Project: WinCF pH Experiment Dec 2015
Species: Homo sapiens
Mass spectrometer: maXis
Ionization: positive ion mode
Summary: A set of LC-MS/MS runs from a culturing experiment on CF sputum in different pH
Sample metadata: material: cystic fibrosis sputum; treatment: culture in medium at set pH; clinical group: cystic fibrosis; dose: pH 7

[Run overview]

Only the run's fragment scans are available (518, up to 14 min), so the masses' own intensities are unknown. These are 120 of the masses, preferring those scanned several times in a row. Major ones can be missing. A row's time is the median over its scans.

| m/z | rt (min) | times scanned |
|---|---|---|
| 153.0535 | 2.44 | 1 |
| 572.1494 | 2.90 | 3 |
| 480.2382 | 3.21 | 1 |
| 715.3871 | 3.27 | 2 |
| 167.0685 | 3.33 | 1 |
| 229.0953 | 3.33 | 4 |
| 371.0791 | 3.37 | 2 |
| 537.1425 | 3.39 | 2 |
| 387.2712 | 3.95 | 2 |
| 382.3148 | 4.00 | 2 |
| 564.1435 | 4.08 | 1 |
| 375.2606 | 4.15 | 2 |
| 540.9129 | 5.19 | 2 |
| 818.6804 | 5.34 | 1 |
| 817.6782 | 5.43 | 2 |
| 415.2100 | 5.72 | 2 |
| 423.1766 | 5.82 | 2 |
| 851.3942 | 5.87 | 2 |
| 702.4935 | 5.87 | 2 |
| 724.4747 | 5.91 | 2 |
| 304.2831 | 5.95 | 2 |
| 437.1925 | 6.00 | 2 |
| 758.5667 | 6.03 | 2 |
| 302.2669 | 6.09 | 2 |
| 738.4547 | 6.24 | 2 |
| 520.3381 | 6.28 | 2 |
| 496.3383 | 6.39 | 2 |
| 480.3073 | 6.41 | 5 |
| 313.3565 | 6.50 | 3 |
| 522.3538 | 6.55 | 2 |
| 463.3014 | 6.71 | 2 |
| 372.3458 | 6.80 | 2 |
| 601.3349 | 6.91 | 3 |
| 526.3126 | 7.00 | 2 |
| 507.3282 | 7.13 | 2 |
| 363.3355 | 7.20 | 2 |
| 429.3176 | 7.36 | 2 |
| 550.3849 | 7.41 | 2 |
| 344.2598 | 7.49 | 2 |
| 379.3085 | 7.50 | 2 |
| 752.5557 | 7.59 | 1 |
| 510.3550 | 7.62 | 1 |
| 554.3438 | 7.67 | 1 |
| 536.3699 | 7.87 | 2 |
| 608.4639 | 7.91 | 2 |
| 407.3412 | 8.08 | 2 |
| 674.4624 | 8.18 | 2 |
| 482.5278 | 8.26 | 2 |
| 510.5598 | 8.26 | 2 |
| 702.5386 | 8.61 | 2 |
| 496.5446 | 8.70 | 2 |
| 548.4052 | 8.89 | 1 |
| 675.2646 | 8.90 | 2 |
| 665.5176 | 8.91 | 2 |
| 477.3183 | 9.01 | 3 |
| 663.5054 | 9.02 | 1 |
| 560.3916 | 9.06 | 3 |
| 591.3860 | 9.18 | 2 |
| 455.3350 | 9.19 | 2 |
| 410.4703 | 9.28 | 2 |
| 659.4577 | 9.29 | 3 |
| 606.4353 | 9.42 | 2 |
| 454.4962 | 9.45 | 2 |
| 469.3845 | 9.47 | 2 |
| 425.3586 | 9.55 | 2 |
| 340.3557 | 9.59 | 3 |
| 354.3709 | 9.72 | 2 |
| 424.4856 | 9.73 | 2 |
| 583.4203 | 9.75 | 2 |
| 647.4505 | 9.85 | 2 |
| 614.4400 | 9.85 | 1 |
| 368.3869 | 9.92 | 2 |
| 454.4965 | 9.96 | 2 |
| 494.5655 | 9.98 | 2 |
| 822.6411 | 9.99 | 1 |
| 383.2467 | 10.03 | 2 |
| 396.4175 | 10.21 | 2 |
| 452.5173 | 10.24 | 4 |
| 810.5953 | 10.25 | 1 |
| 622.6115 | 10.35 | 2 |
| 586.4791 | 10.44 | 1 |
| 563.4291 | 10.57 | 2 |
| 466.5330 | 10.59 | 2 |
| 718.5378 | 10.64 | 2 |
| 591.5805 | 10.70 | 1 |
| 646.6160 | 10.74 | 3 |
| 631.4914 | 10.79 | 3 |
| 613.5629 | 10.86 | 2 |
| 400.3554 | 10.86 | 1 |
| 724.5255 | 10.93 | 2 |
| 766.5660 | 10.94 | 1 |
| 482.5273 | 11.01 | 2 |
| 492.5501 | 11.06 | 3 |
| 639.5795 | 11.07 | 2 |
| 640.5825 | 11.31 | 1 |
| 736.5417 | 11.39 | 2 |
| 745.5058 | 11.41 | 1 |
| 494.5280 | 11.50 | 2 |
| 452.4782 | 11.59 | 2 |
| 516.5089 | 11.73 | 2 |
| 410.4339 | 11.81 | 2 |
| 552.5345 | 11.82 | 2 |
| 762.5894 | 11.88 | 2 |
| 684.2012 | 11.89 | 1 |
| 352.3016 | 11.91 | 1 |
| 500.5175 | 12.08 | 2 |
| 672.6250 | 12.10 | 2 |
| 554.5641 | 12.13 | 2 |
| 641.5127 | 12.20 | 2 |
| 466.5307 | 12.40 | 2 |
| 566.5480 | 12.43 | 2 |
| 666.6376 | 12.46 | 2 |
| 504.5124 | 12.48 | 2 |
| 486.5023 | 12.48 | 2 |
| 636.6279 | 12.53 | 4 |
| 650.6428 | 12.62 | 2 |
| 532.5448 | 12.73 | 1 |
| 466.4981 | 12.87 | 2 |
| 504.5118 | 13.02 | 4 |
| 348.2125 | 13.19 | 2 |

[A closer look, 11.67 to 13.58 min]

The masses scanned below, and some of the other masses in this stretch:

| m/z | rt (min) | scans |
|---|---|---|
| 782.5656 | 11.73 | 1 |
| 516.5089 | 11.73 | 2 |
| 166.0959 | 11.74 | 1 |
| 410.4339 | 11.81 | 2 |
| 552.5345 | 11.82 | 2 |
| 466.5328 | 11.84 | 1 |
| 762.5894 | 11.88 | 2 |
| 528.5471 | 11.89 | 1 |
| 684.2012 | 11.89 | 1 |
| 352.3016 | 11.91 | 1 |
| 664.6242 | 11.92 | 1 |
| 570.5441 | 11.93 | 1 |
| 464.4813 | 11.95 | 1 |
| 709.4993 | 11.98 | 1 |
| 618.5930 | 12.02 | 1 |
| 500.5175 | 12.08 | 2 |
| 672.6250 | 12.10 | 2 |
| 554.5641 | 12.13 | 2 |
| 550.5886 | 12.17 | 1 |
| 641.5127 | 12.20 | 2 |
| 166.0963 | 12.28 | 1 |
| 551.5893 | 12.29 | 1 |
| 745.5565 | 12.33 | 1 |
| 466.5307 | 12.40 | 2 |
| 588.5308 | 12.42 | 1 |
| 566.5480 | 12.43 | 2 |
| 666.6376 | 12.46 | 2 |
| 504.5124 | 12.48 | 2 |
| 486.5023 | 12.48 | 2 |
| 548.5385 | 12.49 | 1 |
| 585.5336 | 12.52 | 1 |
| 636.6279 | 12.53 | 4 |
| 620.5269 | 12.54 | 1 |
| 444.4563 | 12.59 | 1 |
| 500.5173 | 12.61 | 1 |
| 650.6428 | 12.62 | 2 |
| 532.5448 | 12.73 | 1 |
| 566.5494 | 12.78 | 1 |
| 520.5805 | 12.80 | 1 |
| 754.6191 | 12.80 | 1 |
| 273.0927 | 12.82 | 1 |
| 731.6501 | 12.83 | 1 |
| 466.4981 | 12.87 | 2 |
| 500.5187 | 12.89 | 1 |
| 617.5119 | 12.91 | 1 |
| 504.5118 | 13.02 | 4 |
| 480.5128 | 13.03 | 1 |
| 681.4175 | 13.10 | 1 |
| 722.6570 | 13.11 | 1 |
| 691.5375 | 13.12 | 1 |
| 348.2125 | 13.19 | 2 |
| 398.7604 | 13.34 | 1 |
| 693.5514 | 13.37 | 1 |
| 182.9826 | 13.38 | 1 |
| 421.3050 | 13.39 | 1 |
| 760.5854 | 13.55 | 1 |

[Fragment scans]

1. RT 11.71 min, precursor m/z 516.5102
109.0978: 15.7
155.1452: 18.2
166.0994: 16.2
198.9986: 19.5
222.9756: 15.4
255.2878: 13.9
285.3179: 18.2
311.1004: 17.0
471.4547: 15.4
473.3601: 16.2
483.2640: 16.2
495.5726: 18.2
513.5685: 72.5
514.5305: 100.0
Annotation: Losses from the precursor: C2H7N to 471.4547.

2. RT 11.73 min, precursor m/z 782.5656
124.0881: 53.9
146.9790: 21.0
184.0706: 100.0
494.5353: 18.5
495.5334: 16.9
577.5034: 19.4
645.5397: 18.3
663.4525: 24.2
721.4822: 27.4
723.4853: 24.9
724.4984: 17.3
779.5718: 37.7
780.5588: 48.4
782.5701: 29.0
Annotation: Best ion formula, uncertain: C44H81NO8P+. A better scan would help confirm this.

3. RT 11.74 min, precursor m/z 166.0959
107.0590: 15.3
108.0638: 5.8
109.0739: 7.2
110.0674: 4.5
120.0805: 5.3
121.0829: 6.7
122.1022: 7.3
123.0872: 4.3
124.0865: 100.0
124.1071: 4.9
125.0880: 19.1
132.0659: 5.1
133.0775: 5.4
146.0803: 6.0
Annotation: Losses from the precursor: C2H2O to 124.0865. C8H12N3O+; most likely C8H11N3O as [M+H]+. No structure assigned. A better scan would help confirm this.

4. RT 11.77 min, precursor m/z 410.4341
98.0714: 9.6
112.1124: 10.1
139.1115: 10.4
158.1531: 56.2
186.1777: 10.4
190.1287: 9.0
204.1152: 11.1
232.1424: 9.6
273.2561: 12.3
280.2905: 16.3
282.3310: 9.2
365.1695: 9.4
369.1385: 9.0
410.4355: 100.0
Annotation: Best ion formula, uncertain: C27H56NO+. A better scan would help confirm this.

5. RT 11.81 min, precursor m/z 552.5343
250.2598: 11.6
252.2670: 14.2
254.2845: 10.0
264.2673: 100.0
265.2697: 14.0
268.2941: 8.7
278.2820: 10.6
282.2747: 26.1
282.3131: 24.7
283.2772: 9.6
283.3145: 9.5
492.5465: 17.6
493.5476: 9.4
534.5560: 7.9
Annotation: C35H70NO3+; most likely C35H69NO3 as [M+H]+. No structure assigned. Likely class: Sphingolipids.

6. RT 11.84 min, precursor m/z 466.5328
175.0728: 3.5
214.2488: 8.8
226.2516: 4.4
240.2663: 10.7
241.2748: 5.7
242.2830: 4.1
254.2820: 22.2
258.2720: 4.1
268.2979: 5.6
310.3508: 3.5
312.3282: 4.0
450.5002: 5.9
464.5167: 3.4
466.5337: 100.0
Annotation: Best ion formula, uncertain: C32H68N+.

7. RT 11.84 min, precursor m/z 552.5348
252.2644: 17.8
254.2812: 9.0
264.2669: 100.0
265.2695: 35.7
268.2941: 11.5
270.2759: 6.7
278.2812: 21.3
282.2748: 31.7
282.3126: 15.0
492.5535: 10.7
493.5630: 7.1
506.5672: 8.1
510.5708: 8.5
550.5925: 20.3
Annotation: C35H70NO3+; most likely C35H69NO3 as [M+H]+. No structure assigned. Likely class: Sphingolipids. A better scan would help confirm this.

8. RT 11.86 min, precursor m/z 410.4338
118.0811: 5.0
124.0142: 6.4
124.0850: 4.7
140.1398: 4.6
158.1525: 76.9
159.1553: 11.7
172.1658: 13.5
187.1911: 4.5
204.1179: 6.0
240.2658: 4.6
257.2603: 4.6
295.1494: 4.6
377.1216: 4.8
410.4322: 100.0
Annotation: Best ion formula, uncertain: C27H56NO+.

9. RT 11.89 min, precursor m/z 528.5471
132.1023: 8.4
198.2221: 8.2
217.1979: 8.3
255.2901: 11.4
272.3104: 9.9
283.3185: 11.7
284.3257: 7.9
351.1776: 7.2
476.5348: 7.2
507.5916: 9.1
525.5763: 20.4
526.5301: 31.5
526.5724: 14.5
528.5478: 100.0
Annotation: Best ion formula, uncertain: C35H71NNa+. Another ion of the same compound would help confirm this.

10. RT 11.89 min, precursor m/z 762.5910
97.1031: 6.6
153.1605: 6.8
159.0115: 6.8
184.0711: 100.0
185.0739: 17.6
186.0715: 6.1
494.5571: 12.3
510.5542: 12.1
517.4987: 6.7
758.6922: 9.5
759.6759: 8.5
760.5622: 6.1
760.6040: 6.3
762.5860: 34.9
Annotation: Best ion formula, uncertain: C42H85NO8P+.

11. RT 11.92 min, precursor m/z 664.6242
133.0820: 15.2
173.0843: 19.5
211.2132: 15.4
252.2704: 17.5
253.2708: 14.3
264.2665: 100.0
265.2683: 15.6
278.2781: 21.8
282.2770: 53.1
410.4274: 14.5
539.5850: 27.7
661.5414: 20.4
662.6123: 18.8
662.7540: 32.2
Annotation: Best ion formula, uncertain: C42H82NO4+. A better scan would help confirm this.

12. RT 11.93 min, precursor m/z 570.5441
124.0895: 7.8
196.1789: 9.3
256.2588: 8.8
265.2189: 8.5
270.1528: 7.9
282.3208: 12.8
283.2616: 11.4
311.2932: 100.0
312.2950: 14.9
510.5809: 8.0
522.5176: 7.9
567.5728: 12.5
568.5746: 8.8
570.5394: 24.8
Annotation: Best ion formula, uncertain: C35H72NO4+. A better scan would help confirm this.

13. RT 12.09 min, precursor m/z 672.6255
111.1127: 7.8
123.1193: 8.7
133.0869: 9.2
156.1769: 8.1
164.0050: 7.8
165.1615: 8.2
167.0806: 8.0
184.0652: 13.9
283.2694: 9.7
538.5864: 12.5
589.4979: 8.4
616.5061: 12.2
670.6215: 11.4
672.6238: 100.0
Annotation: Best ion formula, uncertain: C42H83NNaO3+. Another ion of the same compound would help confirm this.

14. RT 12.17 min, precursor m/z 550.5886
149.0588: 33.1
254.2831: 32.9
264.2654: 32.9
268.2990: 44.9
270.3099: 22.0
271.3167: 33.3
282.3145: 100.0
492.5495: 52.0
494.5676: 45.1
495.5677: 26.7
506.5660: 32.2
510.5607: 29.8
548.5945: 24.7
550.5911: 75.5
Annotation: Best ion formula, uncertain: C37H76NO+.

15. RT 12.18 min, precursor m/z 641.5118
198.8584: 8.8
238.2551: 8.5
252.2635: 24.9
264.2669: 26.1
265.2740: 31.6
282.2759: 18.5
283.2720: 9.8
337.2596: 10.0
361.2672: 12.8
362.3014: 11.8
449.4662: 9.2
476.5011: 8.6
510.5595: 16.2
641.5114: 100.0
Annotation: Not annotated.

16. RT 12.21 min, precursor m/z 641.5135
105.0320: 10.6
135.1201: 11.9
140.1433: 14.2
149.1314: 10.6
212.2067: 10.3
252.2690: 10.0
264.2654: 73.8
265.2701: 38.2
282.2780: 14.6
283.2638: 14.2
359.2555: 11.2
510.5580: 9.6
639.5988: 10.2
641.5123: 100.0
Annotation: Low-mass fragments fit 149.1314 C11H17+, 140.1433 C9H18N+.

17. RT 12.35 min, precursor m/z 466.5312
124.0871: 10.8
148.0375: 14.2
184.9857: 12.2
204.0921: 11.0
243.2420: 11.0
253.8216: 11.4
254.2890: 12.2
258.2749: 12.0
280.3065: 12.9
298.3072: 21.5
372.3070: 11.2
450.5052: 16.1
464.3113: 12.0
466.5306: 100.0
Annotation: Best ion formula, uncertain: C32H68N+.

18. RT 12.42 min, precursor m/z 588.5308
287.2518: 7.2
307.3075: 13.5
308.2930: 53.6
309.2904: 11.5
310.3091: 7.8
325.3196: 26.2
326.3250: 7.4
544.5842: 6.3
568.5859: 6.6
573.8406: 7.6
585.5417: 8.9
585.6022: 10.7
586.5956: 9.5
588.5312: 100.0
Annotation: The ion is C36H71NNaO3+. Another ion of the same compound would help confirm this.

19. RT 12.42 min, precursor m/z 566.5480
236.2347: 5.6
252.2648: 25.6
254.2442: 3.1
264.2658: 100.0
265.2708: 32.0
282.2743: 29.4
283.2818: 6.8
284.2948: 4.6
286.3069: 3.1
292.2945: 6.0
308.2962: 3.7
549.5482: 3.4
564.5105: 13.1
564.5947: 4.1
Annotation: The ion is C36H72NO3+. A better scan would help confirm this. Much of the strong signal is not assigned to this ion.

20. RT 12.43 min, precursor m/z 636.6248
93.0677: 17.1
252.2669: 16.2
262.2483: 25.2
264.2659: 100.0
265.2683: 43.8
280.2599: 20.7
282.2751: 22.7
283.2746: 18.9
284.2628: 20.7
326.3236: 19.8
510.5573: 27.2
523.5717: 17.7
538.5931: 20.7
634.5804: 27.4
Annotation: A weak lead: Cer 41:1;O2, C41H81NO3, [M+H]+. Much of the strong signal is not assigned to this ion.

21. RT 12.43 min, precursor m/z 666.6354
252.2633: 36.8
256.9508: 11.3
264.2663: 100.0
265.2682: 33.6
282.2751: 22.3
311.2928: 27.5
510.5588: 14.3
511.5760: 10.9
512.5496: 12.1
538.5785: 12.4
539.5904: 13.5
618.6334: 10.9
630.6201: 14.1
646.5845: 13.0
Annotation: Likely the lipid Cer 42:1;O3 (C42H83NO4, [M+H]+).

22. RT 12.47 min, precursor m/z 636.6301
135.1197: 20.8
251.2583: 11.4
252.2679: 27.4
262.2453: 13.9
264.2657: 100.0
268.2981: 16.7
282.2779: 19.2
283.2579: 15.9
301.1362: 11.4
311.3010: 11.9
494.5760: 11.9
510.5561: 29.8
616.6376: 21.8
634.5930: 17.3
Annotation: A weak lead: Cer 41:1;O2, C41H81NO3, [M+H]+. A better scan would help confirm this.

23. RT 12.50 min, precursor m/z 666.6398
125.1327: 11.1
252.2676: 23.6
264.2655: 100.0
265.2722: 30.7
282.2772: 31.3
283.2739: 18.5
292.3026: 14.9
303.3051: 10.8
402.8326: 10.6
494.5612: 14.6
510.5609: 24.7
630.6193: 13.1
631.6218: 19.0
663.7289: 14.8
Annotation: Losses from the precursor: 2 H2O to 630.6193. Best ion formula, uncertain: C42H84NO4+. A better scan would help confirm this.

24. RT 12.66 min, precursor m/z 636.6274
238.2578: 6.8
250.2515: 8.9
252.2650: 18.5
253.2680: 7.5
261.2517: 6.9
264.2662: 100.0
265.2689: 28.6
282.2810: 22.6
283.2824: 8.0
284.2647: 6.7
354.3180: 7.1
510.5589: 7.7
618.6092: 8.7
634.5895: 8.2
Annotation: Likely the lipid Cer 41:1;O2 (C41H81NO3, [M+H]+).

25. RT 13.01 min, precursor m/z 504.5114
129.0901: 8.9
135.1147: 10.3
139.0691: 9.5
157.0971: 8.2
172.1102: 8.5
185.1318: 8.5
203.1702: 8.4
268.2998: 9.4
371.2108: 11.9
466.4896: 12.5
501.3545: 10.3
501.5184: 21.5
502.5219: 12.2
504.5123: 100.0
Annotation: Best ion formula, uncertain: C32H67NNaO+. Another ion of the same compound would help confirm this.

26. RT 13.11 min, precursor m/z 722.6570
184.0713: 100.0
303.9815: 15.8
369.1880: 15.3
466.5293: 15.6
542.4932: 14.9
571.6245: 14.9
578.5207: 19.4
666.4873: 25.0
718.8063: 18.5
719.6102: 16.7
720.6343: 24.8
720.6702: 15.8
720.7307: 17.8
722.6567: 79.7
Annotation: Not annotated.

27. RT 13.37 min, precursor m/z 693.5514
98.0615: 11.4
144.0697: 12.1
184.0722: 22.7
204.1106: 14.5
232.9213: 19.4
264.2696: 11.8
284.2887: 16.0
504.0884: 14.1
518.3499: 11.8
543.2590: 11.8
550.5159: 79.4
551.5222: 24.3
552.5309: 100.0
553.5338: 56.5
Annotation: Losses from the precursor: C2H8NO4P to 552.5309. Best ion formula, uncertain: C37H78N2O7P+.

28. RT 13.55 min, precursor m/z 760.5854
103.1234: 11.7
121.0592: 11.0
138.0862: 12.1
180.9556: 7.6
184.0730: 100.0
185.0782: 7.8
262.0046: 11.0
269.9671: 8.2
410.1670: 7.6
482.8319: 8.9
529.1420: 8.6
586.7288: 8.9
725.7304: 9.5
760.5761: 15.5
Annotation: A weak lead: PC 34:1, C42H82NO8P, [M+H]+. A better scan would help confirm this.

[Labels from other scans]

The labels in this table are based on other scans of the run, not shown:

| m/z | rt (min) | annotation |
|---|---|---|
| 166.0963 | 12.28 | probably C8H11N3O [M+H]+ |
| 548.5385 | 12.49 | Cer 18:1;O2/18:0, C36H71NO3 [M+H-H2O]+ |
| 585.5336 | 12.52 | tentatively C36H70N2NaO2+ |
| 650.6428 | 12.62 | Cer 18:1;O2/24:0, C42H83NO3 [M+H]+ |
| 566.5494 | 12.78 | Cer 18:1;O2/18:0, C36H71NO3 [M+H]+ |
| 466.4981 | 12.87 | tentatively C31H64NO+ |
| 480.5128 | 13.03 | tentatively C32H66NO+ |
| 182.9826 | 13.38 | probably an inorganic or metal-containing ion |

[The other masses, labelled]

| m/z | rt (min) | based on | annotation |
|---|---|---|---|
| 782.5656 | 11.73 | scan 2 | tentatively C44H81NO8P+ |
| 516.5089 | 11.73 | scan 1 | unknown |
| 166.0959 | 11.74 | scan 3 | probably C8H11N3O [M+H]+ |
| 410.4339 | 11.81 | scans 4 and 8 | tentatively C27H56NO+ |
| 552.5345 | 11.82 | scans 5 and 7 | probably C35H69NO3 [M+H]+ |
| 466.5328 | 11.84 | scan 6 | tentatively C32H68N+ |
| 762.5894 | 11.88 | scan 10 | tentatively C42H85NO8P+ |
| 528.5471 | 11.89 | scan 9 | tentatively C35H71NNa+ |
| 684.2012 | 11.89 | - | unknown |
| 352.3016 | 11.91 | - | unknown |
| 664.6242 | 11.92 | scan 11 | tentatively C42H82NO4+ |
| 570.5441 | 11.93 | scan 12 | tentatively C35H72NO4+ |
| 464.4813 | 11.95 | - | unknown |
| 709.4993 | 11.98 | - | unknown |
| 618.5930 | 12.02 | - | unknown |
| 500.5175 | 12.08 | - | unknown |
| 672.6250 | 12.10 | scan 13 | tentatively C42H83NNaO3+ |
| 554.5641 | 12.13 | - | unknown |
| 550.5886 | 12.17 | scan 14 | tentatively C37H76NO+ |
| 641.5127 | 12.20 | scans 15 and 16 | unknown |
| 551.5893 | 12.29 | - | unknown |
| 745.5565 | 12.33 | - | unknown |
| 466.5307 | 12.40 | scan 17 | tentatively C32H68N+ |
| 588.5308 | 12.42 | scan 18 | probably C36H71NNaO3+ |
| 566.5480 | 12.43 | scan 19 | probably C36H72NO3+ (the spectrum may be mixed) |
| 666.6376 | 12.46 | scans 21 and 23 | likely Cer 42:1;O3, C42H83NO4 [M+H]+ |
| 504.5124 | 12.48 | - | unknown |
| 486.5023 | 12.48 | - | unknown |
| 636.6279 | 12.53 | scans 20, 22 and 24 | likely Cer 41:1;O2, C41H81NO3 [M+H]+ |
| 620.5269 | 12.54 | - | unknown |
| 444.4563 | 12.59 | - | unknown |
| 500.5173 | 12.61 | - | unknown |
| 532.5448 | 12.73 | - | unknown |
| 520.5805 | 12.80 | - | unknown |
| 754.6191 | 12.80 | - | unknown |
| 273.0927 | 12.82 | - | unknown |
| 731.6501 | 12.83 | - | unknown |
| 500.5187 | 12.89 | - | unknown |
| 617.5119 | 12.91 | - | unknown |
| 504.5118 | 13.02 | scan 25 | tentatively C32H67NNaO+ |
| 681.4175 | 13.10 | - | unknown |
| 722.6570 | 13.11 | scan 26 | unknown |
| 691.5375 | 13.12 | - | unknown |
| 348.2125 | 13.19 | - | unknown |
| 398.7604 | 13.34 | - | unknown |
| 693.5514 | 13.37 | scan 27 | tentatively C37H78N2O7P+ |
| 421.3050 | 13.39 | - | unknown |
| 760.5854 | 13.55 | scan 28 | tentatively PC 34:1, C42H82NO8P [M+H]+ |